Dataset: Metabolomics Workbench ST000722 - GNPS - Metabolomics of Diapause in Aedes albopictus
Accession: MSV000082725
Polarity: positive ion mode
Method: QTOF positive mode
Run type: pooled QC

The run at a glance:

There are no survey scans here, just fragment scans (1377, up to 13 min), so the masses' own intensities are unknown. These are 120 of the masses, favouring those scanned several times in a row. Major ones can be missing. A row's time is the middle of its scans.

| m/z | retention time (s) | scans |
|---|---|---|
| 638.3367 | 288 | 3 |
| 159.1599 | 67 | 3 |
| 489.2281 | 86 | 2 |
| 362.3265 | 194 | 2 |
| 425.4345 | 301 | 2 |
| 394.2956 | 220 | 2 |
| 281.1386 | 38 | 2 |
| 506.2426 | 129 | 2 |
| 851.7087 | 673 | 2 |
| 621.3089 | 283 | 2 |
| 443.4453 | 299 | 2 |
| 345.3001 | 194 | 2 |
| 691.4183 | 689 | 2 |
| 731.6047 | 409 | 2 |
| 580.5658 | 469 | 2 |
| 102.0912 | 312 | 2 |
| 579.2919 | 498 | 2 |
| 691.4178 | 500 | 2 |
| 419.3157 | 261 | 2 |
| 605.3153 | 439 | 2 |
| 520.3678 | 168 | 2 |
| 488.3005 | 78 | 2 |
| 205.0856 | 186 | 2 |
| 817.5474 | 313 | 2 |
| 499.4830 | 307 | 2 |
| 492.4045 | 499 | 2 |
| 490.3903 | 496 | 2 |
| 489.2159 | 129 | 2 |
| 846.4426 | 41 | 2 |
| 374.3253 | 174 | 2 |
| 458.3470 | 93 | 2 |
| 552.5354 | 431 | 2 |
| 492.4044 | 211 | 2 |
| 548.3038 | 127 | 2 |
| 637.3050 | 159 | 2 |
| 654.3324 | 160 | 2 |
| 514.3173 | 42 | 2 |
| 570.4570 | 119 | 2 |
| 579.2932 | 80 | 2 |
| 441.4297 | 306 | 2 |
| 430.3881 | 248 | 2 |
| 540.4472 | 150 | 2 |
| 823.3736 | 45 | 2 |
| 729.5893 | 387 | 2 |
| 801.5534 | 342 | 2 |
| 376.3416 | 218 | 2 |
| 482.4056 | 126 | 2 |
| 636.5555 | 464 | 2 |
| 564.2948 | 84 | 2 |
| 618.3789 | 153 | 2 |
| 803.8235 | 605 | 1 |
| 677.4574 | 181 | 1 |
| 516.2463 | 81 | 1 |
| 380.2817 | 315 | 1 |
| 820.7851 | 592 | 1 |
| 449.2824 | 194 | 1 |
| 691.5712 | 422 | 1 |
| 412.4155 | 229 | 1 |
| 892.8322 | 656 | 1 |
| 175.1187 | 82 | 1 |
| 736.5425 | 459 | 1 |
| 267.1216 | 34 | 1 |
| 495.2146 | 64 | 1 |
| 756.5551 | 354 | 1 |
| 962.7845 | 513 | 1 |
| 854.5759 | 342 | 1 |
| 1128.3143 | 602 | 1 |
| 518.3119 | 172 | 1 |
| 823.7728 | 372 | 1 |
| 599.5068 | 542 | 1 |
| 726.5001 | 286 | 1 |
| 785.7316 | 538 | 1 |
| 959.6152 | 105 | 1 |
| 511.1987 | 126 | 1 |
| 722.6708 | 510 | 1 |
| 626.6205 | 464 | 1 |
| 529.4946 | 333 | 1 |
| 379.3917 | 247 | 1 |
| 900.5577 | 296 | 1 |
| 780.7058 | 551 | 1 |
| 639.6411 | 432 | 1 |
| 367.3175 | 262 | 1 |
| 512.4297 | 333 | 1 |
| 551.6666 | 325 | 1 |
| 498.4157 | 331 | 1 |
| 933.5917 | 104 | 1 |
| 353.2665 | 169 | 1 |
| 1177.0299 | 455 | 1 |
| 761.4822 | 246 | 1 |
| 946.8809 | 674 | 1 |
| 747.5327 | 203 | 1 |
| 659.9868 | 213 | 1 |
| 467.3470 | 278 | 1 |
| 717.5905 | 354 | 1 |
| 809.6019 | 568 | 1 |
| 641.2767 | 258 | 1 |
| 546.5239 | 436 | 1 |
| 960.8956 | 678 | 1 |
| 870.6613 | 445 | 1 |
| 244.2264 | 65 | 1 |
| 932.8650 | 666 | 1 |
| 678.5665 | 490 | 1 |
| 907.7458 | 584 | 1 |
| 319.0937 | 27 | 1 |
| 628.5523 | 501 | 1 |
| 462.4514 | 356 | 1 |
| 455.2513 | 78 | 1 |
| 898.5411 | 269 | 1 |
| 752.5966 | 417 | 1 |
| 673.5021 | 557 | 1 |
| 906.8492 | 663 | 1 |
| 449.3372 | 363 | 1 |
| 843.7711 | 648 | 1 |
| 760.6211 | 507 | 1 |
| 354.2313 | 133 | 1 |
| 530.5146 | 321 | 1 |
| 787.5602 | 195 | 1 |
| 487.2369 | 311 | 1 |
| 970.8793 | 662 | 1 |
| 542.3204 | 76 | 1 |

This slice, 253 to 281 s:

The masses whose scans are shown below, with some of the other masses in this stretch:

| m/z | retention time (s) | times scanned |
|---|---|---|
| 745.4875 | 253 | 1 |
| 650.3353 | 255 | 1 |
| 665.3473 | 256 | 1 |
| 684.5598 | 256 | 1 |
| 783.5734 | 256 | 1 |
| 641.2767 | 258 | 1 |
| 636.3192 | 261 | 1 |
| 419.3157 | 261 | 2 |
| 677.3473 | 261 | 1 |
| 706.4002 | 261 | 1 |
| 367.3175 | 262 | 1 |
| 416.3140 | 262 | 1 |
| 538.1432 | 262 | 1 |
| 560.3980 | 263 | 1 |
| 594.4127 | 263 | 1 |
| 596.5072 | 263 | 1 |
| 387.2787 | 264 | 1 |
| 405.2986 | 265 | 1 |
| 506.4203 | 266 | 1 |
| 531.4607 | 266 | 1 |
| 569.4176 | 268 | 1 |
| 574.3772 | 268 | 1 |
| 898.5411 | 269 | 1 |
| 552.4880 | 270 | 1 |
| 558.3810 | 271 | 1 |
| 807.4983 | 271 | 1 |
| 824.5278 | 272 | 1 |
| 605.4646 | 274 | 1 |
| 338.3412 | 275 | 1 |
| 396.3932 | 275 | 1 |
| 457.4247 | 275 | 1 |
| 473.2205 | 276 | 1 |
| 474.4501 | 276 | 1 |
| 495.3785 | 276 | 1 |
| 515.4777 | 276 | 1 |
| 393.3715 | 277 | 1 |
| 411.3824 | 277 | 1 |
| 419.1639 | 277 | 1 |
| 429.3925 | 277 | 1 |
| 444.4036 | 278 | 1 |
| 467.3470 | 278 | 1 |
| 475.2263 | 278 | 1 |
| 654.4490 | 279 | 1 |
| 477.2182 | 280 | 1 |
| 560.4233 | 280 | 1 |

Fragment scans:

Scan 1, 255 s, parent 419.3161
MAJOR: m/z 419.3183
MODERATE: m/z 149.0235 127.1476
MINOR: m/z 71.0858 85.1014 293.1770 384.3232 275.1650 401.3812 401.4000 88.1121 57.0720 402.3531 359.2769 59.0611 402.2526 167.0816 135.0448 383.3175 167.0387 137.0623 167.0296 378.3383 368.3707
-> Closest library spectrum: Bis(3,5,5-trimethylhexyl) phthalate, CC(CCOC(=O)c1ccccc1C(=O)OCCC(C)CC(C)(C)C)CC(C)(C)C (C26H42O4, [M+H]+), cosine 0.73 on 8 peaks; too weak to name it. Formula candidates: C26H43O4+ 0.67. Under C26H43O4+: assigned ions: 275.1650 C17H23O3+, 149.0235 C8H5O3+, 135.0448 C8H7O2+, 127.1476 C9H19+, 85.1014 C6H13+, 71.0858 C5H11+.

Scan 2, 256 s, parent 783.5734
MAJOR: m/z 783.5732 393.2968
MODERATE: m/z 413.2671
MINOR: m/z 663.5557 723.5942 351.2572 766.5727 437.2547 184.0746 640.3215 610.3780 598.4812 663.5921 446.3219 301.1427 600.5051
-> Ion C46H80NaO8+, likely [M+Na]+ of C46H80O8; structure open.
Peaks:
783.5732 precursor
393.2968 C22H42NaO4+

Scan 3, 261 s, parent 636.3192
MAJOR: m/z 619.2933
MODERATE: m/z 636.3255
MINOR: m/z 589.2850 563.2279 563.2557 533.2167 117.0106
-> Formula candidates: C33H50NO9S+ 0.22. Mass differences fit NH3 to 619.2933.

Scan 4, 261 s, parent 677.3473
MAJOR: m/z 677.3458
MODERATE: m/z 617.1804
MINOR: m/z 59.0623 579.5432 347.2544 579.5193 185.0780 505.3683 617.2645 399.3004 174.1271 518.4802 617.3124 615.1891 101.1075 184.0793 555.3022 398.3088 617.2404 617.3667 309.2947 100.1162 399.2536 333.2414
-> By mass alone: 174.1271 C12H16N+, 101.1075 C5H13N2+.

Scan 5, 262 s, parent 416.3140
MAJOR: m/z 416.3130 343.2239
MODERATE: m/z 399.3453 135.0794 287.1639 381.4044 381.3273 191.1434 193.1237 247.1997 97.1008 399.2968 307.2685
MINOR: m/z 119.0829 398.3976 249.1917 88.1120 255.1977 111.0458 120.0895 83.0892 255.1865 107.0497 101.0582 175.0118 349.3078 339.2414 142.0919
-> Ion formula probably C26H42NO3+. This scan alone may not settle the call.

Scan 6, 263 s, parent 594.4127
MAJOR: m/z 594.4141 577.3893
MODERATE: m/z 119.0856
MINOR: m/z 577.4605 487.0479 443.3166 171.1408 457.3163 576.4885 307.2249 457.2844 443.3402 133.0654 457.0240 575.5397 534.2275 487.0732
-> Formula candidates: C37H56NO5+ 0.27. By mass alone: 119.0856 C9H11+.

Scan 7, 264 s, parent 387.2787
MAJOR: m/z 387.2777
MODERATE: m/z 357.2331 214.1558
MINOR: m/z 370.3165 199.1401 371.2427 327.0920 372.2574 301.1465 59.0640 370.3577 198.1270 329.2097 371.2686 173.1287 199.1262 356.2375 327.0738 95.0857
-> Ion formula probably C27H35N2+.

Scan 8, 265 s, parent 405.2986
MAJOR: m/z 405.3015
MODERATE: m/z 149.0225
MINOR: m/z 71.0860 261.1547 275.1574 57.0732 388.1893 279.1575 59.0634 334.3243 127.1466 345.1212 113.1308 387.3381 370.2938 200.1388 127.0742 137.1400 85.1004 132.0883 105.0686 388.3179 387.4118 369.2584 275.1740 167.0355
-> Formula candidates: C25H41O4+ 0.29. By mass alone: 71.0860 C5H11+.

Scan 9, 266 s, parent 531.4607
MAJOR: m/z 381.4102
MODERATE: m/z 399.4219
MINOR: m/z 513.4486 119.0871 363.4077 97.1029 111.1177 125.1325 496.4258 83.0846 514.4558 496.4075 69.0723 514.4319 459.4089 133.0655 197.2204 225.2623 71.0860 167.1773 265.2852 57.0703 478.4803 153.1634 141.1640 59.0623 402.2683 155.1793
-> Formula candidates: C31H63O6+ 0.58; C32H59N4O2+ 0.34. If right, neutral C31H62O6, [M+H]+. Under C31H63O6+: assigned ions: 513.4486 C31H61O5+, 381.4102 C26H53O+, 111.1177 C8H15+.

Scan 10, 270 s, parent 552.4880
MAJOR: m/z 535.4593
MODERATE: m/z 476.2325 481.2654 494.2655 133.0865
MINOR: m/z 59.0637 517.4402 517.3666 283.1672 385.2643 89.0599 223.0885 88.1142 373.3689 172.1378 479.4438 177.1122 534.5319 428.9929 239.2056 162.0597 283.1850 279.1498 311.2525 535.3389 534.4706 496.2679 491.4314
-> Mass differences fit NH3 to 535.4593. By mass alone: 133.0865 C6H13O3+, 89.0599 C4H9O2+.

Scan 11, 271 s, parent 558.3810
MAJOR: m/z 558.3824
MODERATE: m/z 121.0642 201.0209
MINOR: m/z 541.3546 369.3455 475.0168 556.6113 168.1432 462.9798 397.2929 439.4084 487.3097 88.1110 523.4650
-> Ion formula probably C30H56NO6S+.
Peaks:
558.3824 precursor
541.3546 C30H53O6S+
201.0209 C8H9O4S+
121.0642 C8H9O+

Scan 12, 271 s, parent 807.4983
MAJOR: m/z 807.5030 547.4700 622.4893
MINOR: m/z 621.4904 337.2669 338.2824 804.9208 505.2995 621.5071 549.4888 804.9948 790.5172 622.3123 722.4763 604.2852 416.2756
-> Ion formula probably C41H76O13P+.
Peaks:
807.5030 precursor
621.4904 C34H69O9+
547.4700 C35H63O4+

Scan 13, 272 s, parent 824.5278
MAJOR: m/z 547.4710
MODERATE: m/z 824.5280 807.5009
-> Ion C41H79NO13P+, likely [M+NH4]+ of C41H75O13P; structure open. Class: Glycerophospholipids.
Peaks:
824.5280 precursor
807.5009 C41H76O13P+
547.4710 C35H63O4+

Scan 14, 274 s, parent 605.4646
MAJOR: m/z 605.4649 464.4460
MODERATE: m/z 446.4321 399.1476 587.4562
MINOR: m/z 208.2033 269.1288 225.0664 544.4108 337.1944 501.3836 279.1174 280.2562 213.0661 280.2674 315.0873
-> A weak lead: PE-Cer 30:1;O2, C32H65N2O6P, [M+H]+.
Peaks:
605.4649 precursor
587.4562 C32H64N2O5P+
544.4108 C30H59NO5P+
501.3836 C27H54N2O4P+
464.4460 C30H58NO2+

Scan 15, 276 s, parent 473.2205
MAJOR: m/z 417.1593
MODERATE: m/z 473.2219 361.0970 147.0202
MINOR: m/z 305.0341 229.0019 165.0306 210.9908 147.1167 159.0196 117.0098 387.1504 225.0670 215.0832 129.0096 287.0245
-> Formula candidates: C23H39O6P2+ 0.23. Mass differences fit C4H8 to 417.1593.

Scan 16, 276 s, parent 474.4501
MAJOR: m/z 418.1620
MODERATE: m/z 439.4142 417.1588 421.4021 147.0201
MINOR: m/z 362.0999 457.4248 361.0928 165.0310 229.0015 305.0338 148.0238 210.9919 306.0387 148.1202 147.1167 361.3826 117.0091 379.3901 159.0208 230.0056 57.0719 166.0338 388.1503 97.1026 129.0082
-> The ion is C28H60NO4+. This scan alone may not settle the call. Some main peaks are unassigned, so the spectrum may be mixed.

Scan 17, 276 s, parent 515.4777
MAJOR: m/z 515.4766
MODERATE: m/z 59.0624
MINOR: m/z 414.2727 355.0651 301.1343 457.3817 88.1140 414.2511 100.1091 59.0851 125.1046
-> Ion formula probably C30H63N2O4+. Another ion of the same compound would help confirm this.

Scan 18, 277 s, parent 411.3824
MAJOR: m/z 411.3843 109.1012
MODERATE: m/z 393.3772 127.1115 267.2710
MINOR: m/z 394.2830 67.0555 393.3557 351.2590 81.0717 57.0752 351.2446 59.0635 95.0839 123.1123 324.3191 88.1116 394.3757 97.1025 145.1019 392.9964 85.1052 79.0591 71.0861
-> Ion formula probably C26H51O3+. This scan alone may not settle the call.
Peaks:
411.3843 precursor
127.1115 C8H15O+
109.1012 C8H13+

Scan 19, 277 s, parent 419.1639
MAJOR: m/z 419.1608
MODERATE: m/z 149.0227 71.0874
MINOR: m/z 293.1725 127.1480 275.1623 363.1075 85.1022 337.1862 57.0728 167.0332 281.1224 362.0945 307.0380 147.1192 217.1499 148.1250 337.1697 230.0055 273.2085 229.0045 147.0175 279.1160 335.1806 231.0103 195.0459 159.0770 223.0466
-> Formula candidates: C21H27N2O5S+ 0.12. By mass alone: 127.1480 C9H19+.

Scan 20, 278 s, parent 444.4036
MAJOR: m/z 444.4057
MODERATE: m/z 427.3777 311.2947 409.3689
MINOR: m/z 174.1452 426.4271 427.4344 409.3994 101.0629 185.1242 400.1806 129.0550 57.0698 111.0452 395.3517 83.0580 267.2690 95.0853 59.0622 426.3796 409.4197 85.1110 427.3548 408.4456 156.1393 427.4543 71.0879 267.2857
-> Formula candidates: C26H54NO4+ 0.84. If right, neutral C26H50O4, [M+NH4]+. Under C26H54NO4+: peaks explained: 427.3777 C26H51O4+, 409.3689 C26H49O3+, 395.3517 C25H47O3+, 311.2947 C20H39O2+, 267.2690 C18H35O+, 129.0550 C6H9O3+, 95.0853 C7H11+, 57.0698 C4H9+. Mass differences fit NH3 to 427.3777.

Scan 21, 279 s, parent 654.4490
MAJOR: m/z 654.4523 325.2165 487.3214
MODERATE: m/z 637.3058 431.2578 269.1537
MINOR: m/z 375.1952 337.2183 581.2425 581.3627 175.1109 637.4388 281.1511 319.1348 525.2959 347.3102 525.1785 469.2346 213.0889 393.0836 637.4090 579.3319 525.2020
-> Ion C43H60NO4+, likely [M+NH4]+ of C43H56O4; structure open. Class: Benzene and substituted derivatives.
Peaks:
654.4523 precursor
581.3627 C39H49O4+
487.3214 C33H43O3+
431.2578 C29H35O3+
375.1952 C25H27O3+
325.2165 C22H29O2+
269.1537 C18H21O2+
175.1109 C12H15O+
Possible structures for C43H56O4 [M+NH4]+ (probability):
CC(C)(C)c1ccc(O)c(Cc2cc(C(C)(C)C)cc(Cc3cc(C(C)(C)C)cc(Cc4cc(C(C)(C)C)ccc4O)c3O)c2O)c1 (28%)
CC(C)(C)c1cc(Cc2ccc(O)c(C(C)(C)C)c2)c(O)c(Cc2cc(C(C)(C)C)cc(Cc3ccc(O)c(C(C)(C)C)c3)c2O)c1 (6%)
CC(C)(C)c1cc(C(c2ccc(O)c(C(C)(C)C)c2)C(C)(c2ccc(O)c(C(C)(C)C)c2)c2ccc(O)c(C(C)(C)C)c2)ccc1O (4%)
other (62%)

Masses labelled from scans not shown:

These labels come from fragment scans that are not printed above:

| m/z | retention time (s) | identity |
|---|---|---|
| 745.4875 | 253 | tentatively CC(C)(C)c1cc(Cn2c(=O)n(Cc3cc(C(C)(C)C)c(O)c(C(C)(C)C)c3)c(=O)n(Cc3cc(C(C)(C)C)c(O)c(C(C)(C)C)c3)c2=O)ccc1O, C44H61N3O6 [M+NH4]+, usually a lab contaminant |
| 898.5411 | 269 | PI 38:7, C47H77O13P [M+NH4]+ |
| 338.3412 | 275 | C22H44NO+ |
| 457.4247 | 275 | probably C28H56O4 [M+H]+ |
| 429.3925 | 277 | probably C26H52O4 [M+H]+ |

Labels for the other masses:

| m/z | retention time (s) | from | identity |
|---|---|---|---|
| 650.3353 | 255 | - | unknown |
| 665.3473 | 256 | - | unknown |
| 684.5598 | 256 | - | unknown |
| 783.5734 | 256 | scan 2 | probably C46H80O8 [M+Na]+ |
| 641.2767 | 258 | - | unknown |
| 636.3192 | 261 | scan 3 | unknown |
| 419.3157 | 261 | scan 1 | unknown |
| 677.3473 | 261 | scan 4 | unknown |
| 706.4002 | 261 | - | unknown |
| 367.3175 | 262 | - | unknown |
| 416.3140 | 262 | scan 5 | tentatively C26H42NO3+ |
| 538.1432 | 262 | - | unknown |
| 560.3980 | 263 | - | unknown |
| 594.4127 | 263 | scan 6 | unknown |
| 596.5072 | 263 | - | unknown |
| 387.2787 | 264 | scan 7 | tentatively C27H35N2+ |
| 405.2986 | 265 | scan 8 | unknown |
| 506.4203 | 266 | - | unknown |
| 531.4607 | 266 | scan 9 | unknown |
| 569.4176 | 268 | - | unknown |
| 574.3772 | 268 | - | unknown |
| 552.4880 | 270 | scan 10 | unknown |
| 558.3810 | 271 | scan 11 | tentatively C30H56NO6S+ |
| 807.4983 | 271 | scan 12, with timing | probably [M+H]+ of the molecule that gives 824.5278 (C41H75O13P) |
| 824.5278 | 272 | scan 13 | probably C41H75O13P [M+NH4]+ |
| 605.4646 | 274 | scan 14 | tentatively PE-Cer 30:1;O2, C32H65N2O6P [M+H]+ |
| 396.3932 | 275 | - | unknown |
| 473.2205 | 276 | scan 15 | unknown |
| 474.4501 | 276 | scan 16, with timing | probably [M+NH4]+ of the molecule that gives 457.4247 (C28H56O4) |
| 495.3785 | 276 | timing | probably [M+K]+ of the molecule that gives 457.4247 (C28H56O4) |
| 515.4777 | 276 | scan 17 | tentatively C30H63N2O4+ |
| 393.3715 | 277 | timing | probably [M+H-2H2O]+ of the molecule that gives 429.3925 (C26H52O4) |
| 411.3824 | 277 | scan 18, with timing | probably [M+H-H2O]+ of the molecule that gives 429.3925 (C26H52O4) |
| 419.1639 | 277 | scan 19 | unknown |
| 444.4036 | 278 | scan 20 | unknown |
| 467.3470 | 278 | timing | probably [M+K]+ of the molecule that gives 429.3925 (C26H52O4) |
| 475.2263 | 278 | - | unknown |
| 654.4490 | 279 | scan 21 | probably C43H56O4 [M+NH4]+ |
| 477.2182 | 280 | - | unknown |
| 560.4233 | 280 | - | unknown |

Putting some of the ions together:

- At 272 s, 2 masses probably come from one molecule, C41H75O13P: 824.5278 [M+NH4]+ and 807.4983 [M+H]+.
- At 275 s, 3 masses probably come from one molecule, C28H56O4: 457.4247 [M+H]+, 474.4501 [M+NH4]+ and 495.3785 [M+K]+.
- At 277 s, 4 masses probably come from one molecule, C26H52O4: 429.3925 [M+H]+, 467.3470 [M+K]+, 411.3824 [M+H-H2O]+ and 393.3715 [M+H-2H2O]+.